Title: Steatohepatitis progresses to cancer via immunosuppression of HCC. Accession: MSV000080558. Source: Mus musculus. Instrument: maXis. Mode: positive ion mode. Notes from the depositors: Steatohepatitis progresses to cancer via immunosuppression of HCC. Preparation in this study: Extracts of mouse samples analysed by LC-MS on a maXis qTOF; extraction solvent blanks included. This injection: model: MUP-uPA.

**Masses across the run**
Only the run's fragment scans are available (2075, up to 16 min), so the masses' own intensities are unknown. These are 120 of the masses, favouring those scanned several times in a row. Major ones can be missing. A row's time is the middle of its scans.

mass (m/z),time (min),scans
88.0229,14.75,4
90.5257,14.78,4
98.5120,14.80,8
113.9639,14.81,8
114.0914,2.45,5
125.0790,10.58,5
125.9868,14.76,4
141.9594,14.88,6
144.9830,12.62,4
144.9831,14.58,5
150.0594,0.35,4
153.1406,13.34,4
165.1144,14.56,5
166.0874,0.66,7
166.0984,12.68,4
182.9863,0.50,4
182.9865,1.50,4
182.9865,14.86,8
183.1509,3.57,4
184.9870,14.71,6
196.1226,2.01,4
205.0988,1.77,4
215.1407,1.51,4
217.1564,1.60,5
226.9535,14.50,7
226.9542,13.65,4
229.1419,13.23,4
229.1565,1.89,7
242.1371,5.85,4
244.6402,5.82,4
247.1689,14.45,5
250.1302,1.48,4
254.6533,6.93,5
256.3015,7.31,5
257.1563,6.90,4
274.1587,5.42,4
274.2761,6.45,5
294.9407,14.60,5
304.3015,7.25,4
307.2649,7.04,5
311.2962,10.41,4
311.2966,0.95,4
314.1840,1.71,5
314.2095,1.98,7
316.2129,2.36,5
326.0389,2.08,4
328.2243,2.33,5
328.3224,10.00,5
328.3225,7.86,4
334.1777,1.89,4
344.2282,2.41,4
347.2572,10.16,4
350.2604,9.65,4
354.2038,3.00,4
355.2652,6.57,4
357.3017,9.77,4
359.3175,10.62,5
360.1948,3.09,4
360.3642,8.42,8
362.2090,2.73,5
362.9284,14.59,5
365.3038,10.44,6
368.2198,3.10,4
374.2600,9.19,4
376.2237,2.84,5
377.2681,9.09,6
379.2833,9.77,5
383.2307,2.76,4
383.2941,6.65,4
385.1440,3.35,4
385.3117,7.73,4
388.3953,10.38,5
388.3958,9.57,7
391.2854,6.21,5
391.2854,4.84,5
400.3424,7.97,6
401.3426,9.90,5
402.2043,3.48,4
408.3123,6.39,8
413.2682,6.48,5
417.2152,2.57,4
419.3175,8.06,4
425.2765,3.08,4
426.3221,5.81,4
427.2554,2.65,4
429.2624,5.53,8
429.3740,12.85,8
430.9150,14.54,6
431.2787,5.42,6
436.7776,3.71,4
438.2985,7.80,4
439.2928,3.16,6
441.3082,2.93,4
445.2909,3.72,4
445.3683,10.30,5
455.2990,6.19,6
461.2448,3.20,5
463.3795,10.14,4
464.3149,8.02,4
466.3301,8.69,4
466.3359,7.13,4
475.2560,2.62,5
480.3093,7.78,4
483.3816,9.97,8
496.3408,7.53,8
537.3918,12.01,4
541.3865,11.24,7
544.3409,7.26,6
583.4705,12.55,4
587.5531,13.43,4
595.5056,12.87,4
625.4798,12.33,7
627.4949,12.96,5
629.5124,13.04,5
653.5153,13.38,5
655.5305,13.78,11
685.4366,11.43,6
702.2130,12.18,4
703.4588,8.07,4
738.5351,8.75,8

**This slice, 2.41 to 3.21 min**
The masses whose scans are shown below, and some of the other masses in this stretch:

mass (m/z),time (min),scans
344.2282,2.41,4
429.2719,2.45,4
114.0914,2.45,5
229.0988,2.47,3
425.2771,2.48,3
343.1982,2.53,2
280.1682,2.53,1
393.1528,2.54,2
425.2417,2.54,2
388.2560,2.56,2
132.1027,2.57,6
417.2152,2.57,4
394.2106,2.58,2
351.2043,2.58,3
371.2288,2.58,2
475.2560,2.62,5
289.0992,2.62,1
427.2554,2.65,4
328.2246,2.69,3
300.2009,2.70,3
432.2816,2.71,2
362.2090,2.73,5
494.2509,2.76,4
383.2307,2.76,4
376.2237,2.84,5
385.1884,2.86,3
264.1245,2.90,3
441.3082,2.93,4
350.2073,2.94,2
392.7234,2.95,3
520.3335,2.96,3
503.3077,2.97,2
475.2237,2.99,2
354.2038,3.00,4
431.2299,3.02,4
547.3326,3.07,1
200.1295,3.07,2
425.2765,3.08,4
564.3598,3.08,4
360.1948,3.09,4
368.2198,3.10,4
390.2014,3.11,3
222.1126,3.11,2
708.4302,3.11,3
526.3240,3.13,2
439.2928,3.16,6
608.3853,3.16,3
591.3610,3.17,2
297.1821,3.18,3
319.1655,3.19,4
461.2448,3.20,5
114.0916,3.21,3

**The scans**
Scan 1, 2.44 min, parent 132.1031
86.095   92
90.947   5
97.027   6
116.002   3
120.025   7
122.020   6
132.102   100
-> Likely formula C6H13NO2 ([M+H]+, ion C6H14NO2+).
Assigned peaks:
  86.095 = C5H12N+ loss of CH2O2
  132.102 = C6H14NO2+ (precursor)
Chance of each structure for C6H13NO2 [M+H]+:
  Isoleucine, CCC(C)C(N)C(=O)O: 0.18
  Leucine, CC(C)CC(N)C(=O)O: 0.04
  not listed: 0.78

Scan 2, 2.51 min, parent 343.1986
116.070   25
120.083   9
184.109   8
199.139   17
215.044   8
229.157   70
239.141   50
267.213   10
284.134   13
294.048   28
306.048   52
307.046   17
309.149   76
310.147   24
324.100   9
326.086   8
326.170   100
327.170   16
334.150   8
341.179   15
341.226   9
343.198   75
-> Composition C15H27N4O5+; not identified further. A better scan would help confirm this.

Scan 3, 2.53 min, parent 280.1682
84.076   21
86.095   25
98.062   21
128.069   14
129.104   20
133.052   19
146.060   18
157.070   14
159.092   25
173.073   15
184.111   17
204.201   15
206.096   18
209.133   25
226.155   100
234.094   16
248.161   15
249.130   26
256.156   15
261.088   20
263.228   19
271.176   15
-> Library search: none. No confident formula. Fragments with one fitting formula: 86.095 C5H12N+. Often a marker: 86.095 (leucine or isoleucine immonium); isomers are possible.

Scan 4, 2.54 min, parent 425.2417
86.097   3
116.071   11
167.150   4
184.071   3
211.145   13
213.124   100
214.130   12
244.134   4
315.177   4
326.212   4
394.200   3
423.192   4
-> Best ion formula, uncertain: C20H33N4O6+.
Assigned peaks:
  116.071 = C5H10NO2+
  211.145 = C11H19N2O2+
  213.124 = C10H17N2O3+
  244.134 = C15H18NO2+ loss of C5H15N3O4

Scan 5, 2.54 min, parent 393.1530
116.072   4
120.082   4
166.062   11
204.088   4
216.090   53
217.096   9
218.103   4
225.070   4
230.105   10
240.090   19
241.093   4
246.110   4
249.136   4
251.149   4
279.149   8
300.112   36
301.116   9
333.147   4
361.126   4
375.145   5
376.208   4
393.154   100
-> Tentatively COC(=O)NC(C(=O)OC)C(O)Cc1c(C)nc2n(C)c3nc[nH]c3c(=O)n12 (C16H20N6O6, [M+H]+). A better scan would help confirm this.
Assigned peaks:
  120.082 = C8H10N+
  251.149 = C12H19N4O2+ loss of C4H2N2O4
  300.112 = C14H14N5O3+ loss of C2H7NO3
  361.126 = C15H17N6O5+ loss of CH4O
  393.154 = C16H21N6O6+ (precursor)
Chance of each structure for C16H20N6O6 [M+H]+:
  COC(=O)NC(C(=O)OC)C(O)Cc1c(C)nc2n(C)c3nc[nH]c3c(=O)n12: 0.61
  not listed: 0.39

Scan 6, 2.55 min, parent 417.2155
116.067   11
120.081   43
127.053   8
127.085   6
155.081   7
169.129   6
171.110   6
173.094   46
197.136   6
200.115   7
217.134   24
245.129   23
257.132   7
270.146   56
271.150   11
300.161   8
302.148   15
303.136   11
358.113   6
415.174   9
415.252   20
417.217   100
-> Best ion formula, uncertain: C21H29N4O5+.
Assigned peaks:
  120.081 = C8H10N+
  127.053 = C10H7+
  127.085 = C6H11N2O+
  155.081 = C7H11N2O2+
  217.134 = C13H17N2O+
  245.129 = C14H17N2O2+ loss of C7H12N2O3
  300.161 = C18H22NO3+ loss of C3H7N3O2
  302.148 = C16H20N3O3+ loss of C5H9NO2
  417.217 = C21H29N4O5+ (precursor)
Chance of each structure for C21H28N4O5 [M+H]+:
  NC(Cc1ccccc1)C(=O)N1CCCC1C(=O)NCC(=O)N1CCCC1C(=O)O: 0.21
  O=C(O)CNC(=O)C1CCCN1C(=O)C(Cc1ccccc1)NC(=O)C1CCCN1: 0.14
  NC(Cc1ccccc1)C(=O)N1CCCC1C(=O)N1CCCC1C(=O)NCC(=O)O (in silico): 0.03
  not listed: 0.62

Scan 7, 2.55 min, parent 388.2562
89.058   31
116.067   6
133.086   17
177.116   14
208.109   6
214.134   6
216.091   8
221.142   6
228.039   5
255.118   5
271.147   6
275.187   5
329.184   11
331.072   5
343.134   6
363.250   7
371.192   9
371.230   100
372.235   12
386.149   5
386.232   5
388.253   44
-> Tentatively Octaethylene glycol, OCCOCCOCCOCCOCCOCCOCCOCCO (C16H34O9, [M+NH4]+). A better scan would help confirm this.
Assigned peaks:
  89.058 = C4H9O2+
  133.086 = C6H13O3+
  275.187 = C14H27O5+
  371.230 = C16H35O9+ loss of NH3
  388.253 = C16H38NO9+ (precursor)
Chance of each structure for C16H34O9 [M+NH4]+:
  Octaethylene glycol, OCCOCCOCCOCCOCCOCCOCCOCCO: 0.53
  not listed: 0.47

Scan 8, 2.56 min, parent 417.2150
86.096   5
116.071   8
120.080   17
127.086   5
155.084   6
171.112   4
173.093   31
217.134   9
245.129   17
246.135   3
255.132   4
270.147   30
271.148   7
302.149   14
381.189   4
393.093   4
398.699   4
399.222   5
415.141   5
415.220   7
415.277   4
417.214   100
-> Likely NC(Cc1ccccc1)C(=O)N1CCCC1C(=O)NCC(=O)N1CCCC1C(=O)O or a close isomer (C21H28N4O5, [M+H]+). Likely class: Polypeptides.
Assigned peaks:
  86.096 = C5H12N+
  116.071 = C5H10NO2+
  120.080 = C8H10N+
  127.086 = C6H11N2O+
  155.084 = C12H11+
  171.112 = C8H15N2O2+
  173.093 = C7H13N2O3+
  217.134 = C13H17N2O+
  245.129 = C14H17N2O2+ loss of C7H12N2O3
  255.132 = C12H19N2O4+ loss of C9H10N2O
  302.149 = C16H20N3O3+ loss of C5H9NO2
  381.189 = C21H25N4O3+ loss of 2 H2O
  417.214 = C21H29N4O5+ (precursor)

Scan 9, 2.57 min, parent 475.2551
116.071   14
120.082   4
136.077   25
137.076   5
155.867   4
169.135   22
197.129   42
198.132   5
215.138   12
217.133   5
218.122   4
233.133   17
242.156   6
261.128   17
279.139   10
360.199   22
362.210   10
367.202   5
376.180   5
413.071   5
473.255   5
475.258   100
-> Likely formula C24H34N4O6 ([M+H]+, ion C24H35N4O6+). A better scan would help confirm this.
Assigned peaks:
  116.071 = C5H10NO2+
  120.082 = C8H10N+
  136.077 = C8H10NO+
  169.135 = C9H17N2O+
  197.129 = C10H17N2O2+
  215.138 = C10H19N2O3+
  217.133 = C13H17N2O+
  233.133 = C18H17+
  242.156 = C16H20NO+
  261.128 = C19H17O+
  279.139 = C19H19O2+ loss of C5H16N4O4
  367.202 = C22H27N2O3+ loss of C2H8N2O3
Chance of each structure for C24H34N4O6 [M+H]+:
  CC(C)C(N)C(=O)N1CCCC1C(=O)NC(Cc1ccc(O)cc1)C(=O)N1CCCC1C(=O)O (in silico): 0.07
  CC(C)C(NC(=O)C1CCCN1C(=O)C(N)Cc1ccc(O)cc1)C(=O)N1CCCC1C(=O)O (in silico): 0.03
  CC(C)C(NC(=O)C1CCCN1)C(=O)NC(Cc1ccc(O)cc1)C(=O)N1CCCC1C(=O)O (in silico): 0.03
  not listed: 0.87

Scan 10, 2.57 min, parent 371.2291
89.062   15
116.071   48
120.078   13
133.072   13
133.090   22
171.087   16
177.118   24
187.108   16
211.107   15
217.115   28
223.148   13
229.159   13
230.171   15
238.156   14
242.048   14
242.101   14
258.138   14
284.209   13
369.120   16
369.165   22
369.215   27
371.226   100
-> Comes out with scan 7, and the two masses fit one molecule, C16H34O9, as [M+NH4]+ there and [M+H]+ here. Without that clue: Best ion formula, uncertain: C17H31N4O5+. This ion alone may not settle the call.

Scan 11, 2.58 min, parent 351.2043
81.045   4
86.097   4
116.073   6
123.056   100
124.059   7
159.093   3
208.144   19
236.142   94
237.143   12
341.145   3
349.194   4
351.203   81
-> Likely formula C17H26N4O4 ([M+H]+, ion C17H27N4O4+). Likely class: Carboxylic acids and derivatives.
Assigned peaks:
  86.097 = C5H12N+
  123.056 = C6H7N2O+
  208.144 = C11H18N3O+ loss of C6H9NO3
  351.203 = C17H27N4O4+ (precursor)

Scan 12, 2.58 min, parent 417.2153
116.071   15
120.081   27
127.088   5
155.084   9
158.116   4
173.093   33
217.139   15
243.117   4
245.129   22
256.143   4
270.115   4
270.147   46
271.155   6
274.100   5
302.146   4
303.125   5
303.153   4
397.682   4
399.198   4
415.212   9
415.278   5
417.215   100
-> [M+H]+ of C21H28N4O5; a weak lead is NC(Cc1ccccc1)C(=O)N1CCCC1C(=O)NCC(=O)N1CCCC1C(=O)O or something close to it. Likely class: Polypeptides.
Assigned peaks:
  116.071 = C5H10NO2+
  120.081 = C8H10N+
  127.088 = C6H11N2O+
  155.084 = C12H11+
  173.093 = C7H13N2O3+
  243.117 = C19H15+
  245.129 = C14H17N2O2+ loss of C7H12N2O3
  256.143 = C15H18N3O+ loss of C6H11NO4
  271.155 = C15H19N4O+ loss of C6H10O4
  302.146 = C16H20N3O3+ loss of C5H9NO2
  417.215 = C21H29N4O5+ (precursor)

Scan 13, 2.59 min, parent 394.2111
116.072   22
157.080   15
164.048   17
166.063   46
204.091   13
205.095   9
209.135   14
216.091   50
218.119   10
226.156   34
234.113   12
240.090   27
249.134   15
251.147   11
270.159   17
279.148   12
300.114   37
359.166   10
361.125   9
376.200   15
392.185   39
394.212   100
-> Best ion formula, uncertain: C18H28N5O5+. A better scan would help confirm this.
Assigned peaks:
  116.072 = C5H10NO2+
  166.063 = C12H8N+
  218.119 = C13H16NO2+ loss of C5H12N4O3
  226.156 = C11H20N3O2+ loss of C7H8N2O3
  234.113 = C13H16NO3+ loss of C5H12N4O2
  249.134 = C12H17N4O2+ loss of C6H11NO3
  270.159 = C16H20N3O+ loss of C2H8N2O4
  376.200 = C18H26N5O4+ loss of H2O
  394.212 = C18H28N5O5+ (precursor)

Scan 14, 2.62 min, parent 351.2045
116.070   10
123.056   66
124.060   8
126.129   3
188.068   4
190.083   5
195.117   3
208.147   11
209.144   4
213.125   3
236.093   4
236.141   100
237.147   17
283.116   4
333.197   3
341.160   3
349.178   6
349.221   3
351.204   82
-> Best ion formula, uncertain: C17H27N4O4+.
Assigned peaks:
  116.070 = C5H10NO2+
  123.056 = C6H7N2O+
  190.083 = C6H12N3O4+ loss of C11H15N
  236.093 = C12H14NO4+ loss of C5H13N3
  351.204 = C17H27N4O4+ (precursor)

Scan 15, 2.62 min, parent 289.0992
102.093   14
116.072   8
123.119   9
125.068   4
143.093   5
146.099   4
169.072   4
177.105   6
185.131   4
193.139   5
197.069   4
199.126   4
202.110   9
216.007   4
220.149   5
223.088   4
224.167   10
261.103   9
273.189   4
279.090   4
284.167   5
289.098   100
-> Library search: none. No confident formula. Neutral losses: CO to 261.103. Fragments with one fitting formula: 116.072 C5H10NO2+, 102.093 C5H12NO+.

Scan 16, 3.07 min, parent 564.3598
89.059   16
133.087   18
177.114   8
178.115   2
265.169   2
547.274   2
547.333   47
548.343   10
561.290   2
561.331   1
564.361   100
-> Likely dodecaethylene glycol, OCCOCCOCCOCCOCCOCCOCCOCCOCCOCCOCCOCCO (C24H50O13, [M+NH4]+). Likely class: Organooxygen compounds.
Assigned peaks:
  89.059 = C4H9O2+
  133.087 = C6H13O3+
  547.333 = C24H51O13+ loss of NH3
  564.361 = C24H54NO13+ (precursor)
Chance of each structure for C24H50O13 [M+NH4]+:
  dodecaethylene glycol, OCCOCCOCCOCCOCCOCCOCCOCCOCCOCCOCCOCCO: 0.80
  not listed: 0.20

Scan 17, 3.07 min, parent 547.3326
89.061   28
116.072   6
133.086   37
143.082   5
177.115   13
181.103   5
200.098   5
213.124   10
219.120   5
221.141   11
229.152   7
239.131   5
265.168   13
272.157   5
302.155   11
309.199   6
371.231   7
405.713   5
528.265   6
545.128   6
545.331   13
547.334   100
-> Elutes with scan 16, and together they fit one molecule, C24H50O13, as [M+NH4]+ there and [M+H]+ here. So this ion is probably C24H51O13+.

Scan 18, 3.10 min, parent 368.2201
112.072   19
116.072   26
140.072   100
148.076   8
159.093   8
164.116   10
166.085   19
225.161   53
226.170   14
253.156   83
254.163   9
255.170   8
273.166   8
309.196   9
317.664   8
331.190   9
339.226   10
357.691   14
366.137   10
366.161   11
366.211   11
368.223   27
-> Best ion formula, uncertain: C18H30N3O5+. A better scan would help confirm this.
Assigned peaks:
  140.072 = C7H10NO2+
  148.076 = C9H10NO+
  159.093 = C10H11N2+
  164.116 = C9H14N3+
  166.085 = C9H12NO2+
  253.156 = C13H21N2O3+ loss of C5H9NO2
  254.163 = C16H20N3+
  255.170 = C13H23N2O3+ loss of C5H7NO2

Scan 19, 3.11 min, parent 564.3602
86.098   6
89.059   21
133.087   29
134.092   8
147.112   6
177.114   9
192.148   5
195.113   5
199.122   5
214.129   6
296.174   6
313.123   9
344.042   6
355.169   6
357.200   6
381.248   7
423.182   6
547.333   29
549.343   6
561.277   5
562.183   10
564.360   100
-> Best ion formula, uncertain: C24H54NO13+. A better scan would help confirm this.
Assigned peaks:
  89.059 = C4H9O2+
  133.087 = C6H13O3+
  547.333 = C24H51O13+ loss of NH3
  564.360 = C24H54NO13+ (precursor)

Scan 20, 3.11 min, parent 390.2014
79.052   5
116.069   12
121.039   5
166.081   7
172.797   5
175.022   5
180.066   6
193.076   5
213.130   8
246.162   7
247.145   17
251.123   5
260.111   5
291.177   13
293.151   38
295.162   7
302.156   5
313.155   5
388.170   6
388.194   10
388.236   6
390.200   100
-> Likely formula C18H29N3O5 ([M+Na]+, ion C18H29N3NaO5+). This ion alone may not settle the call.
Assigned peaks:
  116.069 = C5H10NO2+
  121.039 = C6H5N2O+
  166.081 = C4H12N3O4+
  180.066 = C9H10NO3+
  246.162 = C14H20N3O+ loss of C4H9NaO4
  251.123 = C12H20NaO4+ loss of C6H9N3O
  295.162 = C13H24N2NaO4+ loss of C5H5NO
  390.200 = C18H29N3NaO5+ (precursor)

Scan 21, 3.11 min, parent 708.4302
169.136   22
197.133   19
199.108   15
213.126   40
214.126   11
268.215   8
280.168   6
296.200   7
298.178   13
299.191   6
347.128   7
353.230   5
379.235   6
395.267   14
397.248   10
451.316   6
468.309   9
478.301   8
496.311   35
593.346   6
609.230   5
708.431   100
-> Best ion formula, uncertain: C34H58N7O9+.
Assigned peaks:
  197.133 = C15H17+
  199.108 = C9H15N2O3+
  268.215 = C13H26N5O+
  296.200 = C20H26NO+
  299.191 = C10H27N4O6+
  708.431 = C34H58N7O9+ (precursor)
Chance of each structure for C34H57N7O9 [M+H]+:
  CC(C)C(NC(=O)C(NC(=O)C1CCCN1C(=O)C(N)C(C)O)C(C)C)C(=O)NC(C(=O)N1CCCC1C(=O)N1CCCC1C(=O)O)C(C)C: 0.38
  not listed: 0.62

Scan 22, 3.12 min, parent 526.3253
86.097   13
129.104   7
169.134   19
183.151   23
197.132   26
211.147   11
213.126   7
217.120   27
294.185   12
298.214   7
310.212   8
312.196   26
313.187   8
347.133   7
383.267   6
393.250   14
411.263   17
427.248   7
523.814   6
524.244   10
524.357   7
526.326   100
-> Likely formula C25H43N5O7 ([M+H]+, ion C25H44N5O7+). A better scan would help confirm this.
Assigned peaks:
  86.097 = C5H12N+
  169.134 = C9H17N2O+
  197.132 = C15H17+
  211.147 = C16H19+
  310.212 = C16H28N3O3+
  313.187 = C14H25N4O4+
  393.250 = C20H33N4O4+ loss of C5H11NO3
  526.326 = C25H44N5O7+ (precursor)

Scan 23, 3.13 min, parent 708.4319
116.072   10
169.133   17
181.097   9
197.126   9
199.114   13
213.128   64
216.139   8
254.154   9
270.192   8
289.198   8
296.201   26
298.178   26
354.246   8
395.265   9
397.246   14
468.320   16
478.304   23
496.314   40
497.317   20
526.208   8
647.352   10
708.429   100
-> Best ion formula, uncertain: C34H58N7O9+. A better scan would help confirm this.
Assigned peaks:
  169.133 = C9H17N2O+
  181.097 = C9H13N2O2+
  197.126 = C5H17N4O4+
  213.128 = C15H17O+
  216.139 = C14H18NO+
  254.154 = C17H20NO+
  270.192 = C12H24N5O2+
  708.429 = C34H58N7O9+ (precursor)
Chance of each structure for C34H57N7O9 [M+H]+:
  CC(C)C(NC(=O)C(NC(=O)C1CCCN1C(=O)C(N)C(C)O)C(C)C)C(=O)NC(C(=O)N1CCCC1C(=O)N1CCCC1C(=O)O)C(C)C: 0.24
  not listed: 0.76

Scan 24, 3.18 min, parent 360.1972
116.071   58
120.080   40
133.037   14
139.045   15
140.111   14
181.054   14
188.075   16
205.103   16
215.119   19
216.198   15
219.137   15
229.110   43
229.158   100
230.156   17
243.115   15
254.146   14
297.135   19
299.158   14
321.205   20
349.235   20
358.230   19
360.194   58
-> Likely formula C16H29N3O4S ([M+H]+, ion C16H30N3O4S+). A better scan would help confirm this.
Assigned peaks:
  116.071 = C5H10NO2+
  120.080 = C8H10N+
  181.054 = C6H13O4S+ loss of C10H17N3
  188.075 = C8H14NO2S+ loss of C8H16N2O2
  205.103 = C13H17S+
  219.137 = C14H19O2+
  230.156 = C12H24NOS+ loss of C4H6N2O3
  243.115 = C11H19N2O2S+ loss of C5H11NO2
  360.194 = C16H30N3O4S+ (precursor)
Chance of each structure for C16H29N3O4S [M+H]+:
  Met-Pro-Ile, CCC(C)C(NC(=O)C1CCCN1C(=O)C(N)CCSC)C(=O)O: 0.27
  Met-Pro-Leu, CSCCC(N)C(=O)N1CCCC1C(=O)NC(CC(C)C)C(=O)O: 0.04
  CSCCC(N)C(=O)N1CCC(C(=O)NC(C(=O)O)C(C)C)CC1: 0.03
  not listed: 0.66

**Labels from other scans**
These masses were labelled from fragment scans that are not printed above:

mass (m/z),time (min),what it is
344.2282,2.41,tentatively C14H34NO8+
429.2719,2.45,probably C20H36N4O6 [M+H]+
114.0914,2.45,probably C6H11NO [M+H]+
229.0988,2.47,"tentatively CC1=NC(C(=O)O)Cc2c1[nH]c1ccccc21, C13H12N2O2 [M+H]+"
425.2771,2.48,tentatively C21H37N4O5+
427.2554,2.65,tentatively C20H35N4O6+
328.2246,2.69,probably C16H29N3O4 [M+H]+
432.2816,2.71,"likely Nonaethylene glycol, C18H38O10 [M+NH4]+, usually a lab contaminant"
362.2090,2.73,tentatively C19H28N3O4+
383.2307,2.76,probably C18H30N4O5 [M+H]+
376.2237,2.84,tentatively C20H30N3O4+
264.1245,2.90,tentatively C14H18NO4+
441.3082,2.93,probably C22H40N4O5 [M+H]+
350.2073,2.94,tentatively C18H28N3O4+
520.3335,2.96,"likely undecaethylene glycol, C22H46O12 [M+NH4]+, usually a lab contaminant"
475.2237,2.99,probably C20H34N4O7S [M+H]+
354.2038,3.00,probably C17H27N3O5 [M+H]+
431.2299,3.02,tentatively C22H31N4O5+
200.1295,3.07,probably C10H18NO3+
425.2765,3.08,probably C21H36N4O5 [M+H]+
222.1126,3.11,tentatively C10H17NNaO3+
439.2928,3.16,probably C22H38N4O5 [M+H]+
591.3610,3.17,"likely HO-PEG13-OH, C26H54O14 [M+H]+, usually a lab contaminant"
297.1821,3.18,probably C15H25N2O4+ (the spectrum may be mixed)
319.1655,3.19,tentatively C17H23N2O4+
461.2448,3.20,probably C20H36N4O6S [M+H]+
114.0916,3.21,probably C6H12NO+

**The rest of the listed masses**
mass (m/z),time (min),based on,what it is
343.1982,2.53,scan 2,probably C15H27N4O5+
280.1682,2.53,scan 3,no label
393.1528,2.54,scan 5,"tentatively COC(=O)NC(C(=O)OC)C(O)Cc1c(C)nc2n(C)c3nc[nH]c3c(=O)n12, C16H20N6O6 [M+H]+"
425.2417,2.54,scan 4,tentatively C20H33N4O6+
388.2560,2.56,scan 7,"tentatively Octaethylene glycol, C16H34O9 [M+NH4]+, usually a lab contaminant"
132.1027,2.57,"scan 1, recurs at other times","probably C6H13NO2 [M+H]+ (perhaps background, or a peak's tail)"
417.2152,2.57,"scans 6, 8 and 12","likely NC(Cc1ccccc1)C(=O)N1CCCC1C(=O)NCC(=O)N1CCCC1C(=O)O or an isomer, C21H28N4O5 [M+H]+"
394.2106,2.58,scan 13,tentatively C18H28N5O5+
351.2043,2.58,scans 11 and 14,probably C17H26N4O4 [M+H]+
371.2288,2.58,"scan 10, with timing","tentatively C17H31N4O5+, though it may just be [M+H]+ of the molecule that gives 388.2560 (tentatively Octaethylene glycol), usually a lab contaminant"
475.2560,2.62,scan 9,probably C24H34N4O6 [M+H]+
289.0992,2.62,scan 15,no label
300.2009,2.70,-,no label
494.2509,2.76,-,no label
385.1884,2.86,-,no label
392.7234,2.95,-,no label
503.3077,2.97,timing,"probably [M+H]+ of the molecule that gives 520.3335 (likely undecaethylene glycol), usually a lab contaminant"
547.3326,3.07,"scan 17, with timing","probably [M+H]+ of the molecule that gives 564.3598 (likely dodecaethylene glycol), usually a lab contaminant"
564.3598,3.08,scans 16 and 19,"likely dodecaethylene glycol, C24H50O13 [M+NH4]+, usually a lab contaminant"
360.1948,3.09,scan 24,probably C16H29N3O4S [M+H]+
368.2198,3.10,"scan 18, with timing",probably [M+H]+ of the molecule that gives 390.2014 (C18H29N3O5)
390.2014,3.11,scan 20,probably C18H29N3O5 [M+Na]+
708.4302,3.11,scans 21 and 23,tentatively C34H58N7O9+
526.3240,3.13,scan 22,probably C25H43N5O7 [M+H]+
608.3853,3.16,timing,"probably [M+NH4]+ of the molecule that gives 591.3610 (likely HO-PEG13-OH), usually a lab contaminant"

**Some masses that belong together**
- At 2.96 min, 2 masses probably come from one molecule, likely undecaethylene glycol (C22H46O12), usually a lab contaminant: 520.3335 [M+NH4]+ and 503.3077 [M+H]+.
- At 3.08 min, 2 masses probably come from one molecule, likely dodecaethylene glycol (C24H50O13), usually a lab contaminant: 564.3598 [M+NH4]+ and 547.3326 [M+H]+.
- At 3.11 min, 2 masses probably come from one molecule, C18H29N3O5: 390.2014 [M+Na]+ and 368.2198 [M+H]+.
- At 3.17 min, 2 masses probably come from one molecule, likely HO-PEG13-OH (C26H54O14), usually a lab contaminant: 591.3610 [M+H]+ and 608.3853 [M+NH4]+.